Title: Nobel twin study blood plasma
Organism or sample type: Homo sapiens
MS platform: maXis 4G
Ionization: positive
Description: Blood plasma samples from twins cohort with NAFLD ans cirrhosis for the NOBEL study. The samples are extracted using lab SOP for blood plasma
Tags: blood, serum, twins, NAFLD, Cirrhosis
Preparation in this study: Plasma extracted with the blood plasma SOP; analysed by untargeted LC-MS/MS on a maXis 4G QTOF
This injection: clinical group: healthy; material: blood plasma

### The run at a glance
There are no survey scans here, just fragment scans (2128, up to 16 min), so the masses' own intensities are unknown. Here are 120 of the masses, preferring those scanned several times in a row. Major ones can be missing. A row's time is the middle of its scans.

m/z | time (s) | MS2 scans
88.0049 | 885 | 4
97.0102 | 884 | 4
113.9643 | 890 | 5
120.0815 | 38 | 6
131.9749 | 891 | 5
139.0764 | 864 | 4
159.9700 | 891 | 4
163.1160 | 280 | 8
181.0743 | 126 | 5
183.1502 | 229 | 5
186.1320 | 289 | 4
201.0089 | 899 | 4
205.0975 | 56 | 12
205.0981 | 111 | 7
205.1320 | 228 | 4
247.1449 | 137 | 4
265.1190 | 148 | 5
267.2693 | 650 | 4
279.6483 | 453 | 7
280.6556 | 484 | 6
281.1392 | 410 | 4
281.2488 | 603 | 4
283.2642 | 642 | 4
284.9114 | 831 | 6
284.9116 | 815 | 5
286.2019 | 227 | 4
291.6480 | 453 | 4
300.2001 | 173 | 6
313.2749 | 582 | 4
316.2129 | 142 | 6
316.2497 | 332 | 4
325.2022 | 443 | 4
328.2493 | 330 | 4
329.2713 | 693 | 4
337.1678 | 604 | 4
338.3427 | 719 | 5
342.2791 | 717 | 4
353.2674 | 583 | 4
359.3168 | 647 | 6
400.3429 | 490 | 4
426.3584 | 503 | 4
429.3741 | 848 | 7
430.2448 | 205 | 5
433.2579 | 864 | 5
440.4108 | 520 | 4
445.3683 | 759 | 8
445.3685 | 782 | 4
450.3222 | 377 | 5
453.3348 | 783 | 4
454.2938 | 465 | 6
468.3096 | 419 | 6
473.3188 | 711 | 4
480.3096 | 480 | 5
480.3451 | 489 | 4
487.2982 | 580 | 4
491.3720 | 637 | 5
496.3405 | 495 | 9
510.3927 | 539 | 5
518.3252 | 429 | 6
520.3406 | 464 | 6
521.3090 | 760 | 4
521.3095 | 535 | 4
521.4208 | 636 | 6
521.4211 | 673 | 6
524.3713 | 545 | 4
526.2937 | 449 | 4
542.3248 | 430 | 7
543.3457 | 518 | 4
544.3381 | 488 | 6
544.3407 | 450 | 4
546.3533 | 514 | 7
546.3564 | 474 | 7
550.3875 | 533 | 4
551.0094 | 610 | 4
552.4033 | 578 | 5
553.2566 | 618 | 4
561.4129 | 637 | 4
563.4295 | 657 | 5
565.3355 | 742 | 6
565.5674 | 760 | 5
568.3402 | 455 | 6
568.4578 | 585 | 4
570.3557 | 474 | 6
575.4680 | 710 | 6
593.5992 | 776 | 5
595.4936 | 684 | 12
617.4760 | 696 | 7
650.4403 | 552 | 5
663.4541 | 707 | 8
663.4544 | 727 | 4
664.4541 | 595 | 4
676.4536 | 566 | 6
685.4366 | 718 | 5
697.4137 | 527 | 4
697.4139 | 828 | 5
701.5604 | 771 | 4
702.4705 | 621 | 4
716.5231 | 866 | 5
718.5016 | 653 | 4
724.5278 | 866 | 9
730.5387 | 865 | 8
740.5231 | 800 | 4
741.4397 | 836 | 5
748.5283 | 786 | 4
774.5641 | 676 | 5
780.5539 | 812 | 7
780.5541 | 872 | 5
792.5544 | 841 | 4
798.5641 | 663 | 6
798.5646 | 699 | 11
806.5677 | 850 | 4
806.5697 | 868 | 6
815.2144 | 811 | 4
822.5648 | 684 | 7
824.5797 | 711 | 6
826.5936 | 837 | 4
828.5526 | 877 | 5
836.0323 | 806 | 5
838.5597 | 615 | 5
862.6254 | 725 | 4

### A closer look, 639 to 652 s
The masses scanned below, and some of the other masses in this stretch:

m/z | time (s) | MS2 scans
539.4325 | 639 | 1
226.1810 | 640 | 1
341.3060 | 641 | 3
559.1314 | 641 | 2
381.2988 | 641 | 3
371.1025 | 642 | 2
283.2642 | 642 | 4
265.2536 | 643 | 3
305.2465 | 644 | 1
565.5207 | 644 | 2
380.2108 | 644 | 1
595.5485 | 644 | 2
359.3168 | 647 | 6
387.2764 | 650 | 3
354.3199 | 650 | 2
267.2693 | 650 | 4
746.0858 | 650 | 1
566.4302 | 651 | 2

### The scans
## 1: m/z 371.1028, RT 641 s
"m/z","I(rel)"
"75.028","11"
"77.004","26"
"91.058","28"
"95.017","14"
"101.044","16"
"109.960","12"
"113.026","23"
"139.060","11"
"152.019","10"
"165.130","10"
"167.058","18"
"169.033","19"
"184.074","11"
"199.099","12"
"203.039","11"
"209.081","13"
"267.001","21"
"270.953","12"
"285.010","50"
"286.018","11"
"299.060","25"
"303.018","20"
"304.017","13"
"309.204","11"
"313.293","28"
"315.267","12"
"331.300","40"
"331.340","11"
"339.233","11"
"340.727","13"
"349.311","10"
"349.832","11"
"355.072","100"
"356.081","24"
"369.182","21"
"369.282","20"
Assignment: Tentative composition C20H20O5P+. Possibly formed in the source. Some main peaks are unassigned, so the spectrum may be mixed.

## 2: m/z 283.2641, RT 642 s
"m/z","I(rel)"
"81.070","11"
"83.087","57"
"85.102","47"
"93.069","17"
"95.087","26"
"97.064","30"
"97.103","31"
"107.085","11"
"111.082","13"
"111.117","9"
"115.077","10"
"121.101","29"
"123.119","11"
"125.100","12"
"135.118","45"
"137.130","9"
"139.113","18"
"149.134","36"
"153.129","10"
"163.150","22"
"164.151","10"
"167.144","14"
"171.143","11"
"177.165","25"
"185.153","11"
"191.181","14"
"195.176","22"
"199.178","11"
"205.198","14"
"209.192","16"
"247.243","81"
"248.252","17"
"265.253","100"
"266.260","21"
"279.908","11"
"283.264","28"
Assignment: Composition C18H35O2+; not identified further. (p = 1.00).
Annotated peaks:
81.070: C6H9+
85.102: C6H13+ (loss of C12H22O2)
107.085: C8H11+
111.117: C8H15+ (loss of C10H20O2)
115.077: C6H11O2+ (loss of C12H24)
121.101: C9H13+
135.118: C10H15+
139.113: C9H15O+ (loss of C9H20O)
149.134: C11H17+
167.144: C11H19O+ (loss of C7H16O)
185.153: C11H21O2+ (loss of C7H14)
209.192: C14H25O+ (loss of C4H10O)
247.243: C18H31+ (loss of 2 H2O)
265.253: C18H33O+ (loss of H2O)
283.264: precursor

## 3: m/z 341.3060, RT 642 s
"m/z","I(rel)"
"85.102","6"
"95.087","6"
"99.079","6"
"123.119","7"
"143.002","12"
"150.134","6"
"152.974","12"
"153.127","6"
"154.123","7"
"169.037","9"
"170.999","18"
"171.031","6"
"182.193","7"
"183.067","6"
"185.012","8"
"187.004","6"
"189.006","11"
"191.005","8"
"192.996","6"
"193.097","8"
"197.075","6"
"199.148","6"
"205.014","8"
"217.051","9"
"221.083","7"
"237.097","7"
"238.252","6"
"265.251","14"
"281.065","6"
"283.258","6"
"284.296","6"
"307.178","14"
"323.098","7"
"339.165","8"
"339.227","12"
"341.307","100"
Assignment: Tentative composition C21H41O3+. This scan alone may not settle the call.

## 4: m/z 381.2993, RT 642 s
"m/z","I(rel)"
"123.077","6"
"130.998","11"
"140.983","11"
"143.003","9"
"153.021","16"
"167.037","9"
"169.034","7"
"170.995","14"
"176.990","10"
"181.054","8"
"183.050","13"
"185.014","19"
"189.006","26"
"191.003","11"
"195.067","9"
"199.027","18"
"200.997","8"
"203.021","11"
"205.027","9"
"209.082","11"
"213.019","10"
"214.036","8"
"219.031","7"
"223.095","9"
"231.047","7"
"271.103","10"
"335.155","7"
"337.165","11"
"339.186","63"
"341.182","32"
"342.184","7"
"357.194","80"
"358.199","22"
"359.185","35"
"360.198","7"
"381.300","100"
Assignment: Tentative composition C21H42NaO4+. Another ion of the same compound would help confirm this. Some main peaks are unassigned, so the spectrum may be mixed.

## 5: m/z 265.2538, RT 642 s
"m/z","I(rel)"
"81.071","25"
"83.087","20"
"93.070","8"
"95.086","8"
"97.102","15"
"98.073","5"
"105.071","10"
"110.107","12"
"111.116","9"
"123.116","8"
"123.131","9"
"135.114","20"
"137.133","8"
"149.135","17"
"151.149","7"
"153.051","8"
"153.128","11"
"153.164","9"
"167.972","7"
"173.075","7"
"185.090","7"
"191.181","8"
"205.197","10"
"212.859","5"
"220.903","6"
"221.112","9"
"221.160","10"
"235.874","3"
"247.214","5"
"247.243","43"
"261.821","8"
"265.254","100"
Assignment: Tentative composition C18H33O+.

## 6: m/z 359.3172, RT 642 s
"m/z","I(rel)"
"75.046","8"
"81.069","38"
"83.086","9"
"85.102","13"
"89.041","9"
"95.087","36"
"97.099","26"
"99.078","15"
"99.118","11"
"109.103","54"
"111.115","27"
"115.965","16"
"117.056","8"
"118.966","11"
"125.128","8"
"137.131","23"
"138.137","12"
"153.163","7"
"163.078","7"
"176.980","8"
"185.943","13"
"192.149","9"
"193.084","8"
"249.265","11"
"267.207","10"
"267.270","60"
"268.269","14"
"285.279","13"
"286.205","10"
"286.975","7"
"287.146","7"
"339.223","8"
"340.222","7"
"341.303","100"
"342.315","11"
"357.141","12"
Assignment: Composition C21H43O4+; not identified further.

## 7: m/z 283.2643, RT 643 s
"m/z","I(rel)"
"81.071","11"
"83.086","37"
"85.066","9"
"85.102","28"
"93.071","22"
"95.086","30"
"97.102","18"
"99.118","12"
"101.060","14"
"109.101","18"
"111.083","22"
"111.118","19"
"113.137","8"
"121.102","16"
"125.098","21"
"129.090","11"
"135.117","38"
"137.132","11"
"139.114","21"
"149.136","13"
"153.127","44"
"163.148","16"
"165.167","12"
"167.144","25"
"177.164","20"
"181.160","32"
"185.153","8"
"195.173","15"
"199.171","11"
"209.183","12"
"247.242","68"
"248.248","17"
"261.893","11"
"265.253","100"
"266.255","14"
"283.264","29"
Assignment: Composition C18H35O2+; not identified further. (p = 1.00).
Annotated peaks:
81.071: C6H9+
83.086: C6H11+
85.066: C5H9O+ (loss of C13H26O)
85.102: C6H13+ (loss of C12H22O2)
93.071: C7H9+
95.086: C7H11+ (loss of C11H24O2)
97.102: C7H13+ (loss of C11H22O2)
99.118: C7H15+ (loss of C11H20O2)
101.060: C5H9O2+ (loss of C13H26)
109.101: C8H13+ (loss of C10H22O2)
111.118: C8H15+ (loss of C10H20O2)
121.102: C9H13+
125.098: C8H13O+ (loss of C10H22O)
135.117: C10H15+
137.132: C10H17+ (loss of C8H18O2)
153.127: C10H17O+ (loss of C8H18O)
167.144: C11H19O+ (loss of C7H16O)
181.160: C12H21O+ (loss of C6H14O)
199.171: C12H23O2+ (loss of C6H12)
247.242: C18H31+ (loss of 2 H2O)
265.253: C18H33O+ (loss of H2O)
283.264: precursor

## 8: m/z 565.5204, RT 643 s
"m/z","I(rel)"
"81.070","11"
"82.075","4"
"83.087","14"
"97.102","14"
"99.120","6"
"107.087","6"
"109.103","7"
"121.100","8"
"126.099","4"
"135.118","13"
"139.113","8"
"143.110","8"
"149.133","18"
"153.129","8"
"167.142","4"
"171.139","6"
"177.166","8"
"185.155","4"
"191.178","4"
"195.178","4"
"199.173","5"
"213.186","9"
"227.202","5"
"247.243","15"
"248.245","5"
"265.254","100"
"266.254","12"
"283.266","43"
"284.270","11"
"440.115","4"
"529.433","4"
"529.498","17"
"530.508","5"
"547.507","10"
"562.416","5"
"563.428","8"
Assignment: Composition C36H69O4+; not identified further. (p = 1.00). Likely class: Fatty Acyls.
Annotated peaks:
81.070: C6H9+
97.102: C7H13+
107.087: C8H11+
135.118: C10H15+
139.113: C9H15O+
149.133: C11H17+
153.129: C10H17O+
171.139: C10H19O2+
185.155: C11H21O2+
213.186: C13H25O2+
227.202: C14H27O2+
247.243: C18H31+
265.254: C18H33O+
283.266: C18H35O2+
529.498: C36H65O2+ (loss of 2 H2O)

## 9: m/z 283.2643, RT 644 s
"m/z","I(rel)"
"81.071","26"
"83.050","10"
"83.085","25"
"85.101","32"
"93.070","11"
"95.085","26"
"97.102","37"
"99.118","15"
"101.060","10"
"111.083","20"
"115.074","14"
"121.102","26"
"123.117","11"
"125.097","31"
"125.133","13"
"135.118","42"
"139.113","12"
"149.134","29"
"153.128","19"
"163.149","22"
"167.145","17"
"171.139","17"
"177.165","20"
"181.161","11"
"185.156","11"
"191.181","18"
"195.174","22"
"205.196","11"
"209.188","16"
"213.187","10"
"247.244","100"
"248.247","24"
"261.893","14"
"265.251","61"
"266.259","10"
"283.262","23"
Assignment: Composition C18H35O2+; not identified further. (p = 1.00).
Annotated peaks:
81.071: C6H9+
83.050: C5H7O+
85.101: C6H13+ (loss of C12H22O2)
93.070: C7H9+
95.085: C7H11+ (loss of C11H24O2)
97.102: C7H13+ (loss of C11H22O2)
99.118: C7H15+ (loss of C11H20O2)
101.060: C5H9O2+ (loss of C13H26)
121.102: C9H13+
123.117: C9H15+ (loss of C9H20O2)
125.097: C8H13O+ (loss of C10H22O)
125.133: C9H17+ (loss of C9H18O2)
135.118: C10H15+
139.113: C9H15O+ (loss of C9H20O)
149.134: C11H17+
153.128: C10H17O+ (loss of C8H18O)
167.145: C11H19O+ (loss of C7H16O)
171.139: C10H19O2+ (loss of C8H16)
205.196: C15H25+
247.244: C18H31+ (loss of 2 H2O)
283.262: precursor

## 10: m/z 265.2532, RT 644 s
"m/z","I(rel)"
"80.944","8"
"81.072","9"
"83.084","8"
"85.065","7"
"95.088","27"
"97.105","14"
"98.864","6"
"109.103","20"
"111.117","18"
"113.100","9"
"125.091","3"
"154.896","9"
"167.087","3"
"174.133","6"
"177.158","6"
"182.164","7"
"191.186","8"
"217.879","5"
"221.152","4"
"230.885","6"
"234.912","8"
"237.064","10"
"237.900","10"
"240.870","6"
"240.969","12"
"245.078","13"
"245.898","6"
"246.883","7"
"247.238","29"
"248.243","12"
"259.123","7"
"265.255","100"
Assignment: Tentative composition C18H33O+. Some main peaks are unassigned, so the spectrum may be mixed.

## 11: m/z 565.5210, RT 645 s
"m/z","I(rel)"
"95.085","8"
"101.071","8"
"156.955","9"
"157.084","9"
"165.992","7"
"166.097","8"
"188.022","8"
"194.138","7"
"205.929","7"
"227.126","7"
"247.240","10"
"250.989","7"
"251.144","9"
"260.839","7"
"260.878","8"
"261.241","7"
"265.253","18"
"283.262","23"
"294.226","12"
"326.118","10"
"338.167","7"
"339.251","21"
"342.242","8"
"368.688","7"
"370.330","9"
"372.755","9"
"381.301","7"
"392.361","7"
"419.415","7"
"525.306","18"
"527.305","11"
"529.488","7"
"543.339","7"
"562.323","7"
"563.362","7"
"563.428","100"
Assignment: Composition C36H69O4+; not identified further. This scan alone may not settle the call.

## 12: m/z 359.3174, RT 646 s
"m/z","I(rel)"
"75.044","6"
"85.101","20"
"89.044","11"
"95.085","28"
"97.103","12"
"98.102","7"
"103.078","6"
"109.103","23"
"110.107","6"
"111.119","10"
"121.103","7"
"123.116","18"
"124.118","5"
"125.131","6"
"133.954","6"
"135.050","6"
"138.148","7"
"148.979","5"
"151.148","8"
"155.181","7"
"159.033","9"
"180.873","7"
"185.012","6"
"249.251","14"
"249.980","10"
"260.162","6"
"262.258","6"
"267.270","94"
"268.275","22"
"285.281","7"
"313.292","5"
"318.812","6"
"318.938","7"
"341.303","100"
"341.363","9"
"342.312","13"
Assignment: Composition C21H43O4+; not identified further. This scan alone may not settle the call.

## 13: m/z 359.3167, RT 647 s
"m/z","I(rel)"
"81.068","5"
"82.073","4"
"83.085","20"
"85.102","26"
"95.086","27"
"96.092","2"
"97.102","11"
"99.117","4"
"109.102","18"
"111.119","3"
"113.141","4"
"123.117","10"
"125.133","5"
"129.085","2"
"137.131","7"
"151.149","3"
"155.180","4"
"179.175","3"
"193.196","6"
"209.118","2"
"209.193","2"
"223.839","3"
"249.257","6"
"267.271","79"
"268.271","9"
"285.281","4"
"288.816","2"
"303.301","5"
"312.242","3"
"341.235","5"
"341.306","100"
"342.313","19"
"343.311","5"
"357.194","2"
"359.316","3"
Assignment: Tentative: MG 18:0 (C21H42O4, [M+H]+). Belongs to monoacylglycerol.
Annotated peaks:
83.085: C6H11+
85.102: C6H13+
95.086: C7H11+
97.102: C7H13+
99.117: C7H15+
109.102: C8H13+
123.117: C9H15+
125.133: C9H17+
151.149: C11H19+
267.271: C18H35O+ (loss of C3H8O3)
285.281: C18H37O2+ (loss of C3H6O2)
341.306: C21H41O3+ (loss of H2O)
359.316: precursor

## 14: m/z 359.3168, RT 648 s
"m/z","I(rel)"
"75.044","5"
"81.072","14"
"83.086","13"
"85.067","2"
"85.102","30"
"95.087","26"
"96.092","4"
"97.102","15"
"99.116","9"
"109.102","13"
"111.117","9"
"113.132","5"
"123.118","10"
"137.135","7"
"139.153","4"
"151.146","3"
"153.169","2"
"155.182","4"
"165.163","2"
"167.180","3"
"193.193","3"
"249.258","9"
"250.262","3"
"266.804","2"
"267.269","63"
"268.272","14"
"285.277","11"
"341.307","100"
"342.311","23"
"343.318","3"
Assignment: C21H42O4, [M+H]+: MG 18:0 or an isomer (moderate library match). Branching and the place of the chain on the backbone are not determined. Class: monoacylglycerol.
Annotated peaks:
75.044: C3H7O2+
83.086: C6H11+
85.102: C6H13+
95.087: C7H11+
97.102: C7H13+
109.102: C8H13+
111.117: C8H15+
123.118: C9H15+
249.258: C18H33+
267.269: C18H35O+ (loss of C3H8O3)
341.307: C21H41O3+ (loss of H2O)

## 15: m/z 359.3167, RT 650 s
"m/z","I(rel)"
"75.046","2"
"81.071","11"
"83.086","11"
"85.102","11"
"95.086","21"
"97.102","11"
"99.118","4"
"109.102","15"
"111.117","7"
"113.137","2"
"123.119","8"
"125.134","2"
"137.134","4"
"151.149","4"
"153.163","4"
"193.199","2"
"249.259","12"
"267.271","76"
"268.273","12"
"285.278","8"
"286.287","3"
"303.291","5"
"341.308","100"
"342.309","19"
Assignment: [M+H]+ of C21H42O4. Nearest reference: MG 18:0; the fit is partial. The spectrum gives chain length, not branching or attachment site. (monoacylglycerol).
Annotated peaks:
81.071: C6H9+
83.086: C6H11+
85.102: C6H13+
95.086: C7H11+
97.102: C7H13+
99.118: C7H15+
109.102: C8H13+
111.117: C8H15+
151.149: C11H19+
249.259: C18H33+
267.271: C18H35O+ (loss of C3H8O3)
285.278: C18H37O2+ (loss of C3H6O2)
341.308: C21H41O3+ (loss of H2O)

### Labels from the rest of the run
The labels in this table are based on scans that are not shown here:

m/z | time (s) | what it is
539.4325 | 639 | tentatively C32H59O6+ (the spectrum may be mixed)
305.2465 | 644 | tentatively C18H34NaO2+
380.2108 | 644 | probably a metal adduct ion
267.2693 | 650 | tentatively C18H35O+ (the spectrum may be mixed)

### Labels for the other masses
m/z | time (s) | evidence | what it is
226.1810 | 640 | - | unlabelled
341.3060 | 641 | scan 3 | tentatively C21H41O3+
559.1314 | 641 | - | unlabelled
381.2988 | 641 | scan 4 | tentatively C21H42NaO4+ (the spectrum may be mixed)
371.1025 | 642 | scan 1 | tentatively C20H20O5P+ (the spectrum may be mixed)
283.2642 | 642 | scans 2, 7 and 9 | C18H35O2+
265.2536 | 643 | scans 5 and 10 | tentatively C18H33O+
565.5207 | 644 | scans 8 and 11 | C36H69O4+
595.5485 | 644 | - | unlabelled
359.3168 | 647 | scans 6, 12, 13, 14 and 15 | tentatively MG 18:0 or an isomer, C21H42O4 [M+H]+
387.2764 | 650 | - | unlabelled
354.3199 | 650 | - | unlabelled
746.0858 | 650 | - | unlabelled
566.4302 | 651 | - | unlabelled